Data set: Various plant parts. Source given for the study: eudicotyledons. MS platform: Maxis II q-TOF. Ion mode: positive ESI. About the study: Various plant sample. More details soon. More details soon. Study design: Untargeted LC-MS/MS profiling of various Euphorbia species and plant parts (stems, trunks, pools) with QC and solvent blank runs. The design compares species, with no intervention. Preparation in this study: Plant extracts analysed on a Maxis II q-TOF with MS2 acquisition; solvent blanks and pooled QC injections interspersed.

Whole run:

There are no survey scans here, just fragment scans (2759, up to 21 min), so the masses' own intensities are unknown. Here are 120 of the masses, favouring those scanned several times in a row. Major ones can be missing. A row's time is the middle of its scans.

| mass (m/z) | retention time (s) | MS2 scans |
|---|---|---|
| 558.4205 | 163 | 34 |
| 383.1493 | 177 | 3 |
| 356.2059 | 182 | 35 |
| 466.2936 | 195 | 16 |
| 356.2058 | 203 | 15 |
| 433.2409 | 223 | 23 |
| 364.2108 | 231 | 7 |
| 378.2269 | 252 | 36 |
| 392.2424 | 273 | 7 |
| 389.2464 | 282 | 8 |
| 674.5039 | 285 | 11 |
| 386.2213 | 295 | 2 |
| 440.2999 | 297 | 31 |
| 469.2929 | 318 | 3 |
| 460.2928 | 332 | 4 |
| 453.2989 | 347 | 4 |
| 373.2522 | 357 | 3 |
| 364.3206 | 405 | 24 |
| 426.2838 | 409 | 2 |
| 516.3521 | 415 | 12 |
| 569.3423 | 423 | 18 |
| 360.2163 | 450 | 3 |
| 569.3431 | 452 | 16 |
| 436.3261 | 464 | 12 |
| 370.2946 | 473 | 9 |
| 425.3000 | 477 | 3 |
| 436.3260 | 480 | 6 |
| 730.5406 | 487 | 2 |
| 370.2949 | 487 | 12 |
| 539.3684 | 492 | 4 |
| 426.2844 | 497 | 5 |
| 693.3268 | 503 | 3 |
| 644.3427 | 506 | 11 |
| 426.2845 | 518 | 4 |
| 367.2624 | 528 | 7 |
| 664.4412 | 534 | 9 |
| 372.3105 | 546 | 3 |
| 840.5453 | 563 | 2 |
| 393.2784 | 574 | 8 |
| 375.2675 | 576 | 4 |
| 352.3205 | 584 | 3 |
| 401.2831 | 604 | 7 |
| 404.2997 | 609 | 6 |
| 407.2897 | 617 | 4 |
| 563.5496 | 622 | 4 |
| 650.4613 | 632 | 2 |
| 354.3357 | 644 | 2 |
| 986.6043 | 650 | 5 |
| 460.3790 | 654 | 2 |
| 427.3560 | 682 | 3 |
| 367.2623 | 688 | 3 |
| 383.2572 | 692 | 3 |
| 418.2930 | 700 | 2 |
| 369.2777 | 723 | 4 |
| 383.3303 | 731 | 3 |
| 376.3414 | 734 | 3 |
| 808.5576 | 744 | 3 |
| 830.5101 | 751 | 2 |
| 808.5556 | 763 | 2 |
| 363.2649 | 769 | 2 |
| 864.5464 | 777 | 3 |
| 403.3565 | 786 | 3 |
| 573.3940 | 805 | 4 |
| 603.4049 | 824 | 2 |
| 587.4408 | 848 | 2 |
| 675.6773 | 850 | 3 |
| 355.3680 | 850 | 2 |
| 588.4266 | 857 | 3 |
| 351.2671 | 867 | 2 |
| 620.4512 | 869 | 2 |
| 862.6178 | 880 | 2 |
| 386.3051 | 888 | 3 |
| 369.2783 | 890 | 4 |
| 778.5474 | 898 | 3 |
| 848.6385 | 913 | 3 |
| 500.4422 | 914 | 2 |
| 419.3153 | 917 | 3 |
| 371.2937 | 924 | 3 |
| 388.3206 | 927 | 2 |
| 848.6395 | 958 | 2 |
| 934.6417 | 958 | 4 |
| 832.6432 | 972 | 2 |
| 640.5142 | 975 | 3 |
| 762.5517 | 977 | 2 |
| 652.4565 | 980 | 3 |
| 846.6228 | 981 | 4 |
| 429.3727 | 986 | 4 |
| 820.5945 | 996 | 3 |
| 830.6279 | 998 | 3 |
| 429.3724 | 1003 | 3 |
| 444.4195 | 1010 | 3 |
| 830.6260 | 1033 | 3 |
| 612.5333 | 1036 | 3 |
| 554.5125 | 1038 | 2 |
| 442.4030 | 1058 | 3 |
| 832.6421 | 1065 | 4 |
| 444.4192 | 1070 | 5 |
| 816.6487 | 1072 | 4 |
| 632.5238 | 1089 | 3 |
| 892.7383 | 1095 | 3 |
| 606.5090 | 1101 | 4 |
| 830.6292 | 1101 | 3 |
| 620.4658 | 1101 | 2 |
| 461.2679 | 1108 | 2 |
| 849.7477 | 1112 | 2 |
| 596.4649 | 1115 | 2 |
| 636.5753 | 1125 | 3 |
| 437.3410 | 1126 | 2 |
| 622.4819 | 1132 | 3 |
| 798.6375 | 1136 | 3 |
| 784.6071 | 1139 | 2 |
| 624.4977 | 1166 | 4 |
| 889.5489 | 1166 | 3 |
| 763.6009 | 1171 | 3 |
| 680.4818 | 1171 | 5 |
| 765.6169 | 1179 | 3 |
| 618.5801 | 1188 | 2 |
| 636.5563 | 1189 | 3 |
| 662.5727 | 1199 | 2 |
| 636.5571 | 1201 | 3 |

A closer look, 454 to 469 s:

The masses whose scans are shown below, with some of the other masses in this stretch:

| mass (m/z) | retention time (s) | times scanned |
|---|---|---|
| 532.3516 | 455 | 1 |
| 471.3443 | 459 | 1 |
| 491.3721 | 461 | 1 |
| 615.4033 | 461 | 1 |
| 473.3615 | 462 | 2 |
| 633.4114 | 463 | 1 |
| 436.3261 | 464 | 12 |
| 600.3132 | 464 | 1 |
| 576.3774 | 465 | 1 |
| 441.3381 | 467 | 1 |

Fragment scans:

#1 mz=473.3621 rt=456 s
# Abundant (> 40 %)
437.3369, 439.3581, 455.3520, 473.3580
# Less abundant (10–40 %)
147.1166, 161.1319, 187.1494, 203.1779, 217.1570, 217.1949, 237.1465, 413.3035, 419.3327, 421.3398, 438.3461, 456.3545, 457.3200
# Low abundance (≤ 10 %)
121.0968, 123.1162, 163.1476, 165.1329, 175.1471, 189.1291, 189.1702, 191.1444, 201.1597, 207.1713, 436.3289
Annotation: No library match. No confident formula. Losses from the precursor: H2O to 455.3520. By mass alone: 163.1476 C12H19+.

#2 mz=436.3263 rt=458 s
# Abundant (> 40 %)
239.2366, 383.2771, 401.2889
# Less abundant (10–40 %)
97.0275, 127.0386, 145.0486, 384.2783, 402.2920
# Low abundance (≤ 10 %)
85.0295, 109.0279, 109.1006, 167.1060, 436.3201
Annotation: Likely formula C22H42O7 ([M+NH4]+, ion C22H46NO7+). Estimated probability 0.98.
Structure candidates for C22H42O7 [M+NH4]+, most likely first:
CCCCCCCCCCCCCCCC(=O)OCC1OC(O)C(O)C(O)C1O, p=14%
not listed, p=86%
Fragment ions:
97.0275 = C5H5O2+
109.0279 = C6H5O2+
109.1006 = C8H13+
127.0386 = C6H7O3+
145.0486 = C6H9O4+
167.1060 = C10H15O2+
239.2366 = C16H31O+
383.2771 = C22H39O5+ (2 H2O + NH3 lost)
401.2889 = C22H41O6+ (H2O + NH3 lost)
436.3201 = precursor

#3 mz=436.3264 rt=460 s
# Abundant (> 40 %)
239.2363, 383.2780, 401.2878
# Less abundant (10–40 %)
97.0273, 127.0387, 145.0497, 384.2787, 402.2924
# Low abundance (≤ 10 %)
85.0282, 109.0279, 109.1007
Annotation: Likely formula C22H42O7 ([M+NH4]+, ion C22H46NO7+). Estimated probability 0.99.
Structure candidates for C22H42O7 [M+NH4]+, most likely first:
CCCCCCCCCCCCCCCC(=O)OCC1OC(O)C(O)C(O)C1O, p=15%
not listed, p=85%
Fragment ions:
85.0282 = C4H5O2+
97.0273 = C5H5O2+
109.0279 = C6H5O2+
109.1007 = C8H13+
127.0387 = C6H7O3+
145.0497 = C6H9O4+
239.2363 = C16H31O+
383.2780 = C22H39O5+ (2 H2O + NH3 lost)
401.2878 = C22H41O6+ (H2O + NH3 lost)

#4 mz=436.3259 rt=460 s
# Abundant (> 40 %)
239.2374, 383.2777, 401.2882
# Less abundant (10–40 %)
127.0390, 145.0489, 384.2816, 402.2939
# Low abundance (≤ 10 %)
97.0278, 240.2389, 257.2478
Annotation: Likely formula C22H42O7 ([M+NH4]+, ion C22H46NO7+). Estimated probability 0.99.
Structure candidates for C22H42O7 [M+NH4]+, most likely first:
CCCCCCCCCCCCCCCC(=O)OCC1OC(O)C(O)C(O)C1O, p=15%
not listed, p=85%
Fragment ions:
97.0278 = C5H5O2+
127.0390 = C6H7O3+
145.0489 = C6H9O4+
257.2478 = C16H33O2+
383.2777 = C22H39O5+ (2 H2O + NH3 lost)
401.2882 = C22H41O6+ (H2O + NH3 lost)

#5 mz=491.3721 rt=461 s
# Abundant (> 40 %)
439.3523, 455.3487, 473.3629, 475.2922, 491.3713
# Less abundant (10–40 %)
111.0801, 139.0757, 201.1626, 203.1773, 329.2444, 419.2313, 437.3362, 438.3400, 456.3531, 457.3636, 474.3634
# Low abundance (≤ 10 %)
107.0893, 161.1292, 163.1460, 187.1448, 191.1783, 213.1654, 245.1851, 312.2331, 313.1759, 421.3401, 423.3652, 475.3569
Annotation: Composition C30H51O5+; not identified further.

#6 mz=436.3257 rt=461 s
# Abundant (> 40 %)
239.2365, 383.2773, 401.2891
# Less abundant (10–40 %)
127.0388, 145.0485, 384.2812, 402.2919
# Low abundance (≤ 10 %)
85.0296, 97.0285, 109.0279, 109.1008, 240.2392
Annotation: Likely formula C22H42O7 ([M+NH4]+, ion C22H46NO7+). Estimated probability 0.99.
Structure candidates for C22H42O7 [M+NH4]+, most likely first:
CCCCCCCCCCCCCCCC(=O)OCC1OC(O)C(O)C(O)C1O, p=15%
not listed, p=85%
Fragment ions:
97.0285 = C5H5O2+
109.0279 = C6H5O2+
109.1008 = C8H13+
127.0388 = C6H7O3+
145.0485 = C6H9O4+
239.2365 = C16H31O+
383.2773 = C22H39O5+ (2 H2O + NH3 lost)
401.2891 = C22H41O6+ (H2O + NH3 lost)

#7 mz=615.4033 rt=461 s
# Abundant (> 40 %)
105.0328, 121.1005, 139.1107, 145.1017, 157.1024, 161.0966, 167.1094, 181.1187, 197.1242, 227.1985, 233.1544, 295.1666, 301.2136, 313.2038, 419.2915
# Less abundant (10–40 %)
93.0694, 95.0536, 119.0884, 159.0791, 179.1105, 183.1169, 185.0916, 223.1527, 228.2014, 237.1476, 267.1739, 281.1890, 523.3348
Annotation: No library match. No confident formula. By mass alone: 93.0694 C7H9+.

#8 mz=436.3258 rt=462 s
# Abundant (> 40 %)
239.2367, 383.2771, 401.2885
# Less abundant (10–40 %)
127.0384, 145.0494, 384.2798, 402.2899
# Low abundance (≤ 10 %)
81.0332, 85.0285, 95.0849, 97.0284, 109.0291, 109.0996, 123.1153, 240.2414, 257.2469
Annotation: Likely formula C22H42O7 ([M+NH4]+, ion C22H46NO7+). Estimated probability 0.99.
Structure candidates for C22H42O7 [M+NH4]+, most likely first:
CCCCCCCCCCCCCCCC(=O)OCC1OC(O)C(O)C(O)C1O, p=15%
not listed, p=85%
Fragment ions:
81.0332 = C5H5O+
85.0285 = C4H5O2+
95.0849 = C7H11+
97.0284 = C5H5O2+
127.0384 = C6H7O3+
145.0494 = C6H9O4+
239.2367 = C16H31O+
257.2469 = C16H33O2+
383.2771 = C22H39O5+ (2 H2O + NH3 lost)
401.2885 = C22H41O6+ (H2O + NH3 lost)

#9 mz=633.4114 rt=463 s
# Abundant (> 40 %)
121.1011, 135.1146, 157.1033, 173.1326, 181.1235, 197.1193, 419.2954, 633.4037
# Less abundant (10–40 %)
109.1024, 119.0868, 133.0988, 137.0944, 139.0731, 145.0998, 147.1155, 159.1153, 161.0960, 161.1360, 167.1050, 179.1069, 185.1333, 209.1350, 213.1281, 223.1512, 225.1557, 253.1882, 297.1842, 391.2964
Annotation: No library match. No confident formula.

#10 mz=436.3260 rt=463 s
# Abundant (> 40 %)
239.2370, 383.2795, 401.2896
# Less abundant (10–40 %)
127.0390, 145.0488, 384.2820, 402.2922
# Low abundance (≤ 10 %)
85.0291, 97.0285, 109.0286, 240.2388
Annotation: Likely formula C22H42O7 ([M+NH4]+, ion C22H46NO7+). Estimated probability 0.99.
Structure candidates for C22H42O7 [M+NH4]+, most likely first:
CCCCCCCCCCCCCCCC(=O)OCC1OC(O)C(O)C(O)C1O, p=15%
not listed, p=85%
Fragment ions:
97.0285 = C5H5O2+
109.0286 = C6H5O2+
127.0390 = C6H7O3+
145.0488 = C6H9O4+
239.2370 = C16H31O+
383.2795 = C22H39O5+ (2 H2O + NH3 lost)
401.2896 = C22H41O6+ (H2O + NH3 lost)

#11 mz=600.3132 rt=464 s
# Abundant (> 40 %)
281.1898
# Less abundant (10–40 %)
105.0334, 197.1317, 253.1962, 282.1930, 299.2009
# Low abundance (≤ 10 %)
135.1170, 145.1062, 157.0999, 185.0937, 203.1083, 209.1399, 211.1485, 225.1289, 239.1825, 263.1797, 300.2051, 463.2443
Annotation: Likely formula C33H42O9 ([M+NH4]+, ion C33H46NO9+). Estimated probability 0.96.
Fragment ions:
105.0334 = C7H5O+
157.0999 = C12H13+
197.1317 = C15H17+
263.1797 = C20H23+
281.1898 = C20H25O+
299.2009 = C20H27O2+
463.2443 = C29H35O5+

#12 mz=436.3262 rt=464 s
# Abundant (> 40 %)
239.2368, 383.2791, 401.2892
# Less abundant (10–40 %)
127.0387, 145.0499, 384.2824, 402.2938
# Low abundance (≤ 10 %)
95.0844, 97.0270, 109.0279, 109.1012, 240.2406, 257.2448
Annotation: Likely formula C22H42O7 ([M+NH4]+, ion C22H46NO7+). Estimated probability 0.99.
Structure candidates for C22H42O7 [M+NH4]+, most likely first:
CCCCCCCCCCCCCCCC(=O)OCC1OC(O)C(O)C(O)C1O, p=15%
not listed, p=85%
Fragment ions:
95.0844 = C7H11+
109.0279 = C6H5O2+
109.1012 = C8H13+
127.0387 = C6H7O3+
145.0499 = C6H9O4+
239.2368 = C16H31O+
383.2791 = C22H39O5+ (2 H2O + NH3 lost)
401.2892 = C22H41O6+ (H2O + NH3 lost)

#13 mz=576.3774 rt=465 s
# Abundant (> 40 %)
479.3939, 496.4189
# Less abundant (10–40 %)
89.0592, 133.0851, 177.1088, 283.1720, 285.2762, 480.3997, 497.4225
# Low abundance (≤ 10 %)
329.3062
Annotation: Tentative composition C26H58NO10S+. Estimated probability 0.70.
Structure candidates for C26H54O10S [M+NH4]+, most likely first:
CCCCCCCCCCCCCCOCCOCCOCCOCCOCCOCCOS(=O)(=O)O, p=52%
not listed, p=48%
Fragment ions:
89.0592 = C4H9O2+
283.1720 = C16H27O2S+
479.3939 = C26H55O7+ (H3NO3S lost)

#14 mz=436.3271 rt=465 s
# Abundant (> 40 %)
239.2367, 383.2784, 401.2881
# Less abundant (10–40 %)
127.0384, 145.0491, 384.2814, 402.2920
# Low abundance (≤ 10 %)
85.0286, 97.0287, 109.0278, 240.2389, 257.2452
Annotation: Likely formula C22H42O7 ([M+NH4]+, ion C22H46NO7+). Estimated probability 0.99.
Structure candidates for C22H42O7 [M+NH4]+, most likely first:
CCCCCCCCCCCCCCCC(=O)OCC1OC(O)C(O)C(O)C1O, p=15%
not listed, p=85%
Fragment ions:
85.0286 = C4H5O2+
97.0287 = C5H5O2+
109.0278 = C6H5O2+
127.0384 = C6H7O3+
145.0491 = C6H9O4+
239.2367 = C16H31O+
383.2784 = C22H39O5+ (2 H2O + NH3 lost)
401.2881 = C22H41O6+ (H2O + NH3 lost)

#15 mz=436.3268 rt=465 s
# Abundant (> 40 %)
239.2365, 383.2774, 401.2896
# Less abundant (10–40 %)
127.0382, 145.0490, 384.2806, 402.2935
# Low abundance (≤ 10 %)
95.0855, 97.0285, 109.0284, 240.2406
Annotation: Likely formula C22H42O7 ([M+NH4]+, ion C22H46NO7+). Estimated probability 0.99.
Structure candidates for C22H42O7 [M+NH4]+, most likely first:
CCCCCCCCCCCCCCCC(=O)OCC1OC(O)C(O)C(O)C1O, p=15%
not listed, p=85%
Fragment ions:
95.0855 = C7H11+
97.0285 = C5H5O2+
109.0284 = C6H5O2+
127.0382 = C6H7O3+
145.0490 = C6H9O4+
239.2365 = C16H31O+
383.2774 = C22H39O5+ (2 H2O + NH3 lost)
401.2896 = C22H41O6+ (H2O + NH3 lost)

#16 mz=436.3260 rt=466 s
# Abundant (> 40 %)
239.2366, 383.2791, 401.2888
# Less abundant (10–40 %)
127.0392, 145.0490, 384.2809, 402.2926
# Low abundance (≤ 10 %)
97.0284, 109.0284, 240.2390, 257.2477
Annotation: Likely formula C22H42O7 ([M+NH4]+, ion C22H46NO7+). Estimated probability 0.99.
Structure candidates for C22H42O7 [M+NH4]+, most likely first:
CCCCCCCCCCCCCCCC(=O)OCC1OC(O)C(O)C(O)C1O, p=15%
not listed, p=85%
Fragment ions:
97.0284 = C5H5O2+
109.0284 = C6H5O2+
127.0392 = C6H7O3+
145.0490 = C6H9O4+
239.2366 = C16H31O+
257.2477 = C16H33O2+
383.2791 = C22H39O5+ (2 H2O + NH3 lost)
401.2888 = C22H41O6+ (H2O + NH3 lost)

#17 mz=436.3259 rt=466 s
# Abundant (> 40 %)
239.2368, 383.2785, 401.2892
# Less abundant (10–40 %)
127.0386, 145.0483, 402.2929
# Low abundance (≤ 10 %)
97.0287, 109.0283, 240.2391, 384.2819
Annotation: Likely formula C22H42O7 ([M+NH4]+, ion C22H46NO7+). Estimated probability 0.99.
Structure candidates for C22H42O7 [M+NH4]+, most likely first:
CCCCCCCCCCCCCCCC(=O)OCC1OC(O)C(O)C(O)C1O, p=15%
not listed, p=85%
Fragment ions:
97.0287 = C5H5O2+
109.0283 = C6H5O2+
127.0386 = C6H7O3+
145.0483 = C6H9O4+
239.2368 = C16H31O+
383.2785 = C22H39O5+ (2 H2O + NH3 lost)
401.2892 = C22H41O6+ (H2O + NH3 lost)

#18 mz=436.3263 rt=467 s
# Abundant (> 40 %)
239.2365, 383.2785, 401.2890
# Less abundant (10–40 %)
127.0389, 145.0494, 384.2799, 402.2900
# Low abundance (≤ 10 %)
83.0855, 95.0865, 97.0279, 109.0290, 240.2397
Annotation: Likely formula C22H42O7 ([M+NH4]+, ion C22H46NO7+). Estimated probability 0.99.
Structure candidates for C22H42O7 [M+NH4]+, most likely first:
CCCCCCCCCCCCCCCC(=O)OCC1OC(O)C(O)C(O)C1O, p=15%
not listed, p=85%
Fragment ions:
83.0855 = C6H11+
97.0279 = C5H5O2+
109.0290 = C6H5O2+
127.0389 = C6H7O3+
145.0494 = C6H9O4+
239.2365 = C16H31O+
383.2785 = C22H39O5+ (2 H2O + NH3 lost)
401.2890 = C22H41O6+ (H2O + NH3 lost)

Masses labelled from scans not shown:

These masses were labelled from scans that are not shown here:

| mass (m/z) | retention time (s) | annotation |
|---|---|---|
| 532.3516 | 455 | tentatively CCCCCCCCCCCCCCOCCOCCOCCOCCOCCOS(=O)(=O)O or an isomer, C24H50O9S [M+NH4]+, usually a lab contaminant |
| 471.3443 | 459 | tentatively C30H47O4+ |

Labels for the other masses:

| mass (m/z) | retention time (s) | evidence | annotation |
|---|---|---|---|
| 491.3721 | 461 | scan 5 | probably C30H51O5+ |
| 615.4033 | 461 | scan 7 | unassigned |
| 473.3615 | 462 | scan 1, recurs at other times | unassigned (perhaps background, or a peak's tail) |
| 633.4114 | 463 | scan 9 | unassigned |
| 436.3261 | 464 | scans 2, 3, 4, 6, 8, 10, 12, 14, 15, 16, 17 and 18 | probably C22H42O7 [M+NH4]+ |
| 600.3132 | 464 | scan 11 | probably C33H42O9 [M+NH4]+ |
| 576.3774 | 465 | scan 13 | tentatively C26H58NO10S+ |
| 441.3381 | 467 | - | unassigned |